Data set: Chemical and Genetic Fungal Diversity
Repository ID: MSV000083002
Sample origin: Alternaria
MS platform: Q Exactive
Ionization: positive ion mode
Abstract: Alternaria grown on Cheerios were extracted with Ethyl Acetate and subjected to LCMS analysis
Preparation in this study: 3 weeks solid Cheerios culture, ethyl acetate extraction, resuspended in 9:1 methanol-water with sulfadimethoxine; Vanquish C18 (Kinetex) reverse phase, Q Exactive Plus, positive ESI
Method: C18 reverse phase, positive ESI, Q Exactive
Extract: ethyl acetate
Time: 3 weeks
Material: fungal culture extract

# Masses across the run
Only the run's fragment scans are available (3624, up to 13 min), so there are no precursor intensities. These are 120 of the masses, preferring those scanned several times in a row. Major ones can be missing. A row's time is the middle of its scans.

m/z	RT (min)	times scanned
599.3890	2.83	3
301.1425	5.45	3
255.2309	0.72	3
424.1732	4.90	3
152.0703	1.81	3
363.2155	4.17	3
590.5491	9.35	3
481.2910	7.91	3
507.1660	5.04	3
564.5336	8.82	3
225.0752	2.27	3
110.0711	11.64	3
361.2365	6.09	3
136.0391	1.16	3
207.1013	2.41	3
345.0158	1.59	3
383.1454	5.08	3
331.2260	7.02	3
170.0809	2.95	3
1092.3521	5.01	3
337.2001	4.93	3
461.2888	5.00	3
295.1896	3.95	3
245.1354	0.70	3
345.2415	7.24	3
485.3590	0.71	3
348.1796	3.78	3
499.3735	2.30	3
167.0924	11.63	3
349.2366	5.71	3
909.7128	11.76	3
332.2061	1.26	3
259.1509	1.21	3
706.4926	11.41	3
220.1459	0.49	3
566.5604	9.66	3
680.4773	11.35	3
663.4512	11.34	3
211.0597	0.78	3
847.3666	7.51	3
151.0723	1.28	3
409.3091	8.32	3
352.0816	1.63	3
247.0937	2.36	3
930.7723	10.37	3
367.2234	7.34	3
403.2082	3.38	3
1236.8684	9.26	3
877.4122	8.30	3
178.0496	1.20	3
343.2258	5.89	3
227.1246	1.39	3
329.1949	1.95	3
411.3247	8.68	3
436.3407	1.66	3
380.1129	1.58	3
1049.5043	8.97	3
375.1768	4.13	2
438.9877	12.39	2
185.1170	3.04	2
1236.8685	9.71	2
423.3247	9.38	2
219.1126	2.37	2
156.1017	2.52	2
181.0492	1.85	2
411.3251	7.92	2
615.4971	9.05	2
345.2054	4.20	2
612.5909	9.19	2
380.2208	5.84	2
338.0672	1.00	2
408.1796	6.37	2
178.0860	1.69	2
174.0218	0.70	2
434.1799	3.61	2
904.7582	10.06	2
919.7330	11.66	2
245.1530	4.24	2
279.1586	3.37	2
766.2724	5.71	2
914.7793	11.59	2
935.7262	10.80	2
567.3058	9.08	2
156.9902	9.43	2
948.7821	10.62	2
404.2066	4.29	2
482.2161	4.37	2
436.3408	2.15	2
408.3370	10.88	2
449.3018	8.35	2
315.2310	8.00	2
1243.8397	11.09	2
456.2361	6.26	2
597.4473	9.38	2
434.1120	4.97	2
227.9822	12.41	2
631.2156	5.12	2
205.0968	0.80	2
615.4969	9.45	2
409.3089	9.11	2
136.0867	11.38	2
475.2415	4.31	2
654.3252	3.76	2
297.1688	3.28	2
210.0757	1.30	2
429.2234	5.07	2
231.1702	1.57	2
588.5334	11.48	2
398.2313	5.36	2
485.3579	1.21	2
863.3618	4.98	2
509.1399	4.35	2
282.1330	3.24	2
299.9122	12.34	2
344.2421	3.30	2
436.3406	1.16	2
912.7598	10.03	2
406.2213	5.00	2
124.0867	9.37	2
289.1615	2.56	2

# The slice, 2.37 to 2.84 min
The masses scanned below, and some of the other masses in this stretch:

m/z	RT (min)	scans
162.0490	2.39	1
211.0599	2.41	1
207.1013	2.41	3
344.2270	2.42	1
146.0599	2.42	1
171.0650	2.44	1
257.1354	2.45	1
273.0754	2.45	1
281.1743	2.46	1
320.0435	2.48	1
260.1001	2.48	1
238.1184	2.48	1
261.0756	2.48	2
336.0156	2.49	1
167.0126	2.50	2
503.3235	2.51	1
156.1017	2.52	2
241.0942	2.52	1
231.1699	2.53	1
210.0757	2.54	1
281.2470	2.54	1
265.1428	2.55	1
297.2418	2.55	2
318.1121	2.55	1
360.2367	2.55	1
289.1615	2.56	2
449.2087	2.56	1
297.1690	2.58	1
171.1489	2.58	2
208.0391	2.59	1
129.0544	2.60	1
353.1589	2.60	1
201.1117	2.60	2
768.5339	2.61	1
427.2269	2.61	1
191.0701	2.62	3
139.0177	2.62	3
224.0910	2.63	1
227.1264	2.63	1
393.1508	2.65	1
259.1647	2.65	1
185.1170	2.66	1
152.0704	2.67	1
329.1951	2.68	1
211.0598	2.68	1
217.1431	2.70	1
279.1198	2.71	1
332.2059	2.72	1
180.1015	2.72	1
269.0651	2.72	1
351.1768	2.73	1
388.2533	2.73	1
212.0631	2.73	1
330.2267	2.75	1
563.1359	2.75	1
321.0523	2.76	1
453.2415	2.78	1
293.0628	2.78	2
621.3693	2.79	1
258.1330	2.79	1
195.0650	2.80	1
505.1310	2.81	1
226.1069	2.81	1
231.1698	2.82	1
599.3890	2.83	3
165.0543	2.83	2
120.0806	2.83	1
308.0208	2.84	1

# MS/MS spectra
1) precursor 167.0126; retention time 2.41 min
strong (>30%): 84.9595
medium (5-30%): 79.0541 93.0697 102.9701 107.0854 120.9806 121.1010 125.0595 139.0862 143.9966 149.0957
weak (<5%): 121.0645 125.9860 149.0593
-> Reads as calcium adduct ion (CaC5H7N2O2+). This scan alone may not settle the call. (p = 0.82)

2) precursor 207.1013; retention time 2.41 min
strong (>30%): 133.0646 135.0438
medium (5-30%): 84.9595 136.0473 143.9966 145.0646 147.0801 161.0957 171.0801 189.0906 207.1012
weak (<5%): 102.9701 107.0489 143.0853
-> Composition C12H15O3+; not identified further. (p = 1.00)

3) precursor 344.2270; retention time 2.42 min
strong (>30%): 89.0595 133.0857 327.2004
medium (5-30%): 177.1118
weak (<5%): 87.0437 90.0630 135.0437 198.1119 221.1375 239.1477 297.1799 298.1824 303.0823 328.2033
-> Best structure, with high confidence: heptaethylene glycol, OCCOCCOCCOCCOCCOCCOCCO (C14H30O8, [M+NH4]+). (p = 0.96). Class: Organooxygen compounds.
Candidates for C14H30O8 [M+NH4]+, with the chance of each: heptaethylene glycol, OCCOCCOCCOCCOCCOCCOCCO (0.96) | other (0.04)

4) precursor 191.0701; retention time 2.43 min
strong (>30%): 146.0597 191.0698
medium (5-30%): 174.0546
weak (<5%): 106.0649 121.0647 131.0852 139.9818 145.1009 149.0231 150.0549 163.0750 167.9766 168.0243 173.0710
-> Reads as calcium adduct ion (CaC5H15N2O3+). (p = 0.56)

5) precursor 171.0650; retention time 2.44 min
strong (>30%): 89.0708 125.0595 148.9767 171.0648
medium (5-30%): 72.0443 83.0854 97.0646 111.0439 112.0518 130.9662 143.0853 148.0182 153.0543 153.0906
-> Ion C8H11O4+, likely [M+H]+ of C8H10O4; structure open. (p = 0.99).
Candidates for C8H10O4 [M+H]+, with the chance of each: Penicillic acid, C=C(C)C(=O)C(=CC(=O)O)OC (0.15) | 5-hydroxy-4-methoxy-5-prop-1-en-2-ylfuran-2-one, C=C(C)C1(O)OC(=O)C=C1OC (0.06) | other (0.79)

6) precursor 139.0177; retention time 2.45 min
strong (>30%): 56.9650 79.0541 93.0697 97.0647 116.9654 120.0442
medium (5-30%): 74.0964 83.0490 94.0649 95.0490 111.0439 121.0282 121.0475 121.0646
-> Unassigned.

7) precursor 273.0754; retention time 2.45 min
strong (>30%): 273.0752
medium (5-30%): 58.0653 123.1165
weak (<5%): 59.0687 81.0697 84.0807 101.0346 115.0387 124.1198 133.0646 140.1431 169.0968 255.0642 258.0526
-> Best ion formula, uncertain: C15H13O5+.

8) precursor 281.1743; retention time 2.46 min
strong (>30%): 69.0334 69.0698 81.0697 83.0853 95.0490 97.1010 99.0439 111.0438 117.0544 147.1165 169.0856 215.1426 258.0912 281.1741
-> Composition C16H25O4+; not identified further. (p = 1.00)

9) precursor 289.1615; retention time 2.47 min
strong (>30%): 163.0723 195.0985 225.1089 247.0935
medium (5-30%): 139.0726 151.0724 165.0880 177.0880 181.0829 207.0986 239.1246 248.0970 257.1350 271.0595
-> Best ion formula, uncertain: C10H21N6O4+.

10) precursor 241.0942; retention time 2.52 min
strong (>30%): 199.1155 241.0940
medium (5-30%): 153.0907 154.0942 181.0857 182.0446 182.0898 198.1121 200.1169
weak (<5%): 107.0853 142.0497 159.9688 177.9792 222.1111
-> Composition C12H14N2NaO2+; not identified further. This ion alone may not settle the call. Much of the strong signal is not assigned to this ion.

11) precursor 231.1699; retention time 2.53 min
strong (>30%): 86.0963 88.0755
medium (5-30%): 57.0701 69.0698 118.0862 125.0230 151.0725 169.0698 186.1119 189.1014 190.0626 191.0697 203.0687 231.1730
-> Ion C11H23N2O3+, likely [M+H]+ of C11H22N2O3; structure open. (p = 0.82) Class: Carboxylic acids and derivatives.

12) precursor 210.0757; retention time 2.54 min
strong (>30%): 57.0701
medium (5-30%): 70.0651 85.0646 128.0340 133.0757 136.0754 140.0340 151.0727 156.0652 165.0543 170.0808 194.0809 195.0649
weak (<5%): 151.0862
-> Best ion formula, uncertain: C10H12NO4+. (p = 0.86)

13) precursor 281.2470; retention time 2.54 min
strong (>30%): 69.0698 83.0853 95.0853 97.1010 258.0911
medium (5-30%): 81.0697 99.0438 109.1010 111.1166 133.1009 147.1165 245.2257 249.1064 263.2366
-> Losses from the precursor: H2O to 263.2366, 2 H2O to 245.2257. By mass alone: 97.1010 C7H13+, 95.0853 C7H11+, 83.0853 C6H11+, 81.0697 C6H9+, 69.0698 C5H9+.

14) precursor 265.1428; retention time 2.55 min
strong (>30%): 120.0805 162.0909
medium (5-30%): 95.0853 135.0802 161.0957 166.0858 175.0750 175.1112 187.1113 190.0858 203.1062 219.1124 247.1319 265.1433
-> Losses from the precursor: H2O to 247.1319. By mass alone: 135.0802 C9H11O+, 120.0805 C8H10N+, 95.0853 C7H11+. Commonly read as 120.0805 (phenylalanine immonium), though other structures fit.

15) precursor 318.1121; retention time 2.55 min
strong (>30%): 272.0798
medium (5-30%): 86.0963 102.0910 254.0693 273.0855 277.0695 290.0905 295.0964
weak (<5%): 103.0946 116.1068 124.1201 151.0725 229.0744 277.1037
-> By mass alone: 102.0910 C5H12NO+, 86.0963 C5H12N+.

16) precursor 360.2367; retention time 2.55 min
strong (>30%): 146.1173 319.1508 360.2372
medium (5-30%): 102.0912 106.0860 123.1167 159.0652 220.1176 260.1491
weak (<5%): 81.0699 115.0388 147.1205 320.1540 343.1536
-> Ion C18H34NO6+, likely [M+H]+ of C18H33NO6; structure open. (p = 0.95). Class: Fatty Acyls.
Candidates for C18H33NO6 [M+H]+, with the chance of each: COC(=O)CCC(=O)OCCOCCN1C(C)(C)CC(O)CC1(C)C (in silico) (0.13) | COC(=O)CCC(=O)OC1CC(C)(C)N(OCC(C)(C)O)C(C)(C)C1 (0.07) | other (0.80)

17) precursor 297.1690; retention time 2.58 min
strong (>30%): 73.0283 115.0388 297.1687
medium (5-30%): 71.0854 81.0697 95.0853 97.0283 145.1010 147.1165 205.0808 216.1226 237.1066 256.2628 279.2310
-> Composition C16H25O5+; not identified further. (p = 0.97)

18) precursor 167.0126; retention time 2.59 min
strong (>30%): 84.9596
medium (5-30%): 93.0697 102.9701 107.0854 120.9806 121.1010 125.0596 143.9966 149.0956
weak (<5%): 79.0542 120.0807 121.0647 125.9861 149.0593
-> Likely inorganic or metal-containing ion. (p = 0.80)

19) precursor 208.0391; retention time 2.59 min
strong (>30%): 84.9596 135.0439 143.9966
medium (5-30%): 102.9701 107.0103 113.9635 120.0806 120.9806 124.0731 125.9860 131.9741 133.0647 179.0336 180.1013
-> Reads as calcium adduct ion (CaC7H10N3O2+). (p = 0.61)

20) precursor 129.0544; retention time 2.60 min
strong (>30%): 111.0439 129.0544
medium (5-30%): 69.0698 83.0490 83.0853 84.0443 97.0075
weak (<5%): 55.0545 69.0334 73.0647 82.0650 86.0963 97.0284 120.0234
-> Formula only (level 4): ion C6H9O3+; adduct uncertain.

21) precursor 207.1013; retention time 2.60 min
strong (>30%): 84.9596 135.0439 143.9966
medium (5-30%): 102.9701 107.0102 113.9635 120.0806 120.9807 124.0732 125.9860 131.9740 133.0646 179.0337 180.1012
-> Composition C12H15O3+; not identified further. This scan alone may not settle the call. Much of the strong signal is not assigned to this ion.

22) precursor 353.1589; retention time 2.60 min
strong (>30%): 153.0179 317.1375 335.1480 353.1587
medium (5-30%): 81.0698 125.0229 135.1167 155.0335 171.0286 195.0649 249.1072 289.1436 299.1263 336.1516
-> Ion C18H25O7+, likely [M+H]+ of C18H24O7; structure open. (p = 0.95)

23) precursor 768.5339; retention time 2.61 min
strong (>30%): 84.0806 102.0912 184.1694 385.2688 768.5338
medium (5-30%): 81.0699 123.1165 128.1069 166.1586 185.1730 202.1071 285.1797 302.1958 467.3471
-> By mass alone: 166.1586 C11H20N+, 128.1069 C7H14NO+, 123.1165 C9H15+, 102.0912 C5H12NO+, 84.0806 C5H10N+. Commonly read as 84.0806 (lysine or pipecolate immonium), though other structures fit.

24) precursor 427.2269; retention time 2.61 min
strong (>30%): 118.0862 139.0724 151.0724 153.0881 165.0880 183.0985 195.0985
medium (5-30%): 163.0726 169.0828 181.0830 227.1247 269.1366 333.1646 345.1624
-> By mass alone: 118.0862 C5H12NO2+.

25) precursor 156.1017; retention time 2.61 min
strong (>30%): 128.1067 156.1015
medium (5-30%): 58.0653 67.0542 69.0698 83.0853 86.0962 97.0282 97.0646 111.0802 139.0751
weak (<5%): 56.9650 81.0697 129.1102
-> Level 3: C8H13NO2 | [M+H]+ | Bemegride or isomer | CCC1(C)CC(=O)NC(=O)C1. Compound class: Organoheterocyclic compounds > Piperidines.

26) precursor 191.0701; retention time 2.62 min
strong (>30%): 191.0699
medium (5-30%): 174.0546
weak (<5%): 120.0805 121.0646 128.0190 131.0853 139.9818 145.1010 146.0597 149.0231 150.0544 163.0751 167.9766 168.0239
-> Best ion formula, uncertain: C11H11O3+. Possibly formed in the source.

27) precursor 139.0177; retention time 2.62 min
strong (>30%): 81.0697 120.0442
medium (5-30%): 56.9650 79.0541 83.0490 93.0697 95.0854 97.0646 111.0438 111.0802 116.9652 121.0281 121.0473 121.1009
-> Unknown.

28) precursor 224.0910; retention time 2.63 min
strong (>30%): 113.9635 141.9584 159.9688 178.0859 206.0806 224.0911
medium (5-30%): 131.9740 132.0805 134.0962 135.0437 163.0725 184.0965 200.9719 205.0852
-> Ion C11H14NO4+, likely [M+H]+ of C11H13NO4; structure open. (p = 0.85)

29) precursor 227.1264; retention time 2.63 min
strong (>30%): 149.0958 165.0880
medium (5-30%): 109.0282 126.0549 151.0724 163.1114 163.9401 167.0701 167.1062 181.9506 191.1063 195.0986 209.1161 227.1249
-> Composition C12H19O4+; not identified further. This scan alone may not settle the call.

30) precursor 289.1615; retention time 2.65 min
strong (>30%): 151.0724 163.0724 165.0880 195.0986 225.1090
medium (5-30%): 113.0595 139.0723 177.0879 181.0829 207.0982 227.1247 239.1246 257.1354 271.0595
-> Best ion formula, uncertain: C10H21N6O4+.

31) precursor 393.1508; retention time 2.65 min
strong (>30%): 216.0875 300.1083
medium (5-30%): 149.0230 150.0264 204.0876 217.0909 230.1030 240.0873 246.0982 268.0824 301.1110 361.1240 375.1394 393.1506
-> Tentatively COC(=O)NC(C(=O)OC)C(O)Cc1c(C)nc2n(C)c3nc[nH]c3c(=O)n12 (C16H20N6O6, [M+H]+). (p = 0.66). Class: Carboxylic acids and derivatives.
Candidates for C16H20N6O6 [M+H]+, with the chance of each: COC(=O)NC(C(=O)OC)C(O)Cc1c(C)nc2n(C)c3nc[nH]c3c(=O)n12 (0.66) | COC(=O)NC(CC(O)c1c(C)nc2n(C)c3nc[nH]c3c(=O)n12)C(=O)OC (in silico) (0.03) | other (0.31)

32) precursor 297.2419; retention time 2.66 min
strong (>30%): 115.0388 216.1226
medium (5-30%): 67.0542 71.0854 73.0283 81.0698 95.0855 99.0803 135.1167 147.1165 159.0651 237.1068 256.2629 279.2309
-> Composition C18H33O3+; not identified further. (p = 1.00)

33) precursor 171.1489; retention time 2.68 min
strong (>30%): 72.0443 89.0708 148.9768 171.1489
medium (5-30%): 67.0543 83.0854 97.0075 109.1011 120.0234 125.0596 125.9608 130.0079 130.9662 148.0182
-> Best ion formula, uncertain: C9H19N2O+.

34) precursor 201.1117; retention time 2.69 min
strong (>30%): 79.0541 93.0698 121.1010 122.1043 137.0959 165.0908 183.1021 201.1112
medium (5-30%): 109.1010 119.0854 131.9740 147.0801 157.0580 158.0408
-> Ion C10H17O4+, likely [M+H]+ of C10H16O4; structure open. (p = 0.86)

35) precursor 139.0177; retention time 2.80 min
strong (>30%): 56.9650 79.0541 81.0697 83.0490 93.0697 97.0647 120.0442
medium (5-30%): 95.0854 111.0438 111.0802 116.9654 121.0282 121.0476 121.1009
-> No confident match or formula.

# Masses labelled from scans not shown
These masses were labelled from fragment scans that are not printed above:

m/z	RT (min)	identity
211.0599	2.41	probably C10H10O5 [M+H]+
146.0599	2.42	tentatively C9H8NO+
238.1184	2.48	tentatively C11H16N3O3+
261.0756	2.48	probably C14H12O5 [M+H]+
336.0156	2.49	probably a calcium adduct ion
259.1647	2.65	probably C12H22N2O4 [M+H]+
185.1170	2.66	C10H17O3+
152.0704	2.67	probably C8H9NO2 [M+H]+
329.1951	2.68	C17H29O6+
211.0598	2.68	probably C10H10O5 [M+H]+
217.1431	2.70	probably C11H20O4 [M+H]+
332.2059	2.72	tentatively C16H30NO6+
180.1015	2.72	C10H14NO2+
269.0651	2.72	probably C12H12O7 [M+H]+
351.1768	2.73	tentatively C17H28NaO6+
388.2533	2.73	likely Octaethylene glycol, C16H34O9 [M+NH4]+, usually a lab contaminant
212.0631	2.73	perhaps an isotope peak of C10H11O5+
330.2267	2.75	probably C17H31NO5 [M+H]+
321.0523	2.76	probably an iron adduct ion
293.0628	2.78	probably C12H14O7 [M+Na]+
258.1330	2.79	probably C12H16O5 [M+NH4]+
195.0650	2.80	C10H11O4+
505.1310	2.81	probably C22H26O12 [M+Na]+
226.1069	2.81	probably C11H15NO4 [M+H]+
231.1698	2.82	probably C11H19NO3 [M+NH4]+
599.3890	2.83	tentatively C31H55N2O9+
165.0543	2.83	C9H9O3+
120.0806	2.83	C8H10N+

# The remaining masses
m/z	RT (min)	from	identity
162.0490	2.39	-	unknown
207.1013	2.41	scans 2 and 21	C12H15O3+
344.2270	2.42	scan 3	heptaethylene glycol, C14H30O8 [M+NH4]+, usually a lab contaminant
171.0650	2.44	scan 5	probably C8H10O4 [M+H]+
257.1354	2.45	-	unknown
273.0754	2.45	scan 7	tentatively C15H13O5+
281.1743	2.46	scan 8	C16H25O4+
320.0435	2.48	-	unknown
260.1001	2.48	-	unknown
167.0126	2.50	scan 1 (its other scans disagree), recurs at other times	probably a calcium adduct ion (perhaps background, or a peak's tail)
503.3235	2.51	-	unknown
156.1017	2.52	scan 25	tentatively Bemegride or an isomer, C8H13NO2 [M+H]+
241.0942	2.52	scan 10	probably C12H14N2NaO2+ (the spectrum may be mixed)
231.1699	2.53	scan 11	probably C11H22N2O3 [M+H]+
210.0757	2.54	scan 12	tentatively C10H12NO4+
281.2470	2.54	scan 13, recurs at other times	unknown (perhaps background, or a peak's tail)
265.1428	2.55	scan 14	unknown
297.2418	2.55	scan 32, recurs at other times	C18H33O3+ (perhaps background, or a peak's tail)
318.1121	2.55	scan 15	unknown
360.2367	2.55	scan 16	probably C18H33NO6 [M+H]+
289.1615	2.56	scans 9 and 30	tentatively C10H21N6O4+
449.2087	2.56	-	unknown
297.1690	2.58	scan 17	C16H25O5+
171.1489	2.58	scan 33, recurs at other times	tentatively C9H19N2O+ (perhaps background, or a peak's tail)
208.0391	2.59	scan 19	probably a calcium adduct ion
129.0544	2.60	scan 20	C6H9O3+
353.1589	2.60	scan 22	probably C18H24O7 [M+H]+
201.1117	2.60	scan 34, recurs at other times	probably C10H16O4 [M+H]+ (perhaps background, or a peak's tail)
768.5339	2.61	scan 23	unknown
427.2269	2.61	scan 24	unknown
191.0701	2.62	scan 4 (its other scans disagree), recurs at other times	probably a calcium adduct ion (perhaps background, or a peak's tail)
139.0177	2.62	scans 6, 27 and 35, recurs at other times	unknown (perhaps background, or a peak's tail)
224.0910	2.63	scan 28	probably C11H13NO4 [M+H]+
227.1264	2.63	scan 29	probably C12H19O4+
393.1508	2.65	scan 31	tentatively COC(=O)NC(C(=O)OC)C(O)Cc1c(C)nc2n(C)c3nc[nH]c3c(=O)n12, C16H20N6O6 [M+H]+
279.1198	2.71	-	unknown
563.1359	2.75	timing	probably [2M+Na]+ of the molecule that gives 293.0628 (C12H14O7)
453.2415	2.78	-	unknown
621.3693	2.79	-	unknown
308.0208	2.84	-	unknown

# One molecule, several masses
- At 2.78 min, 2 masses probably come from one molecule, C12H14O7: 293.0628 [M+Na]+ and 563.1359 [2M+Na]+.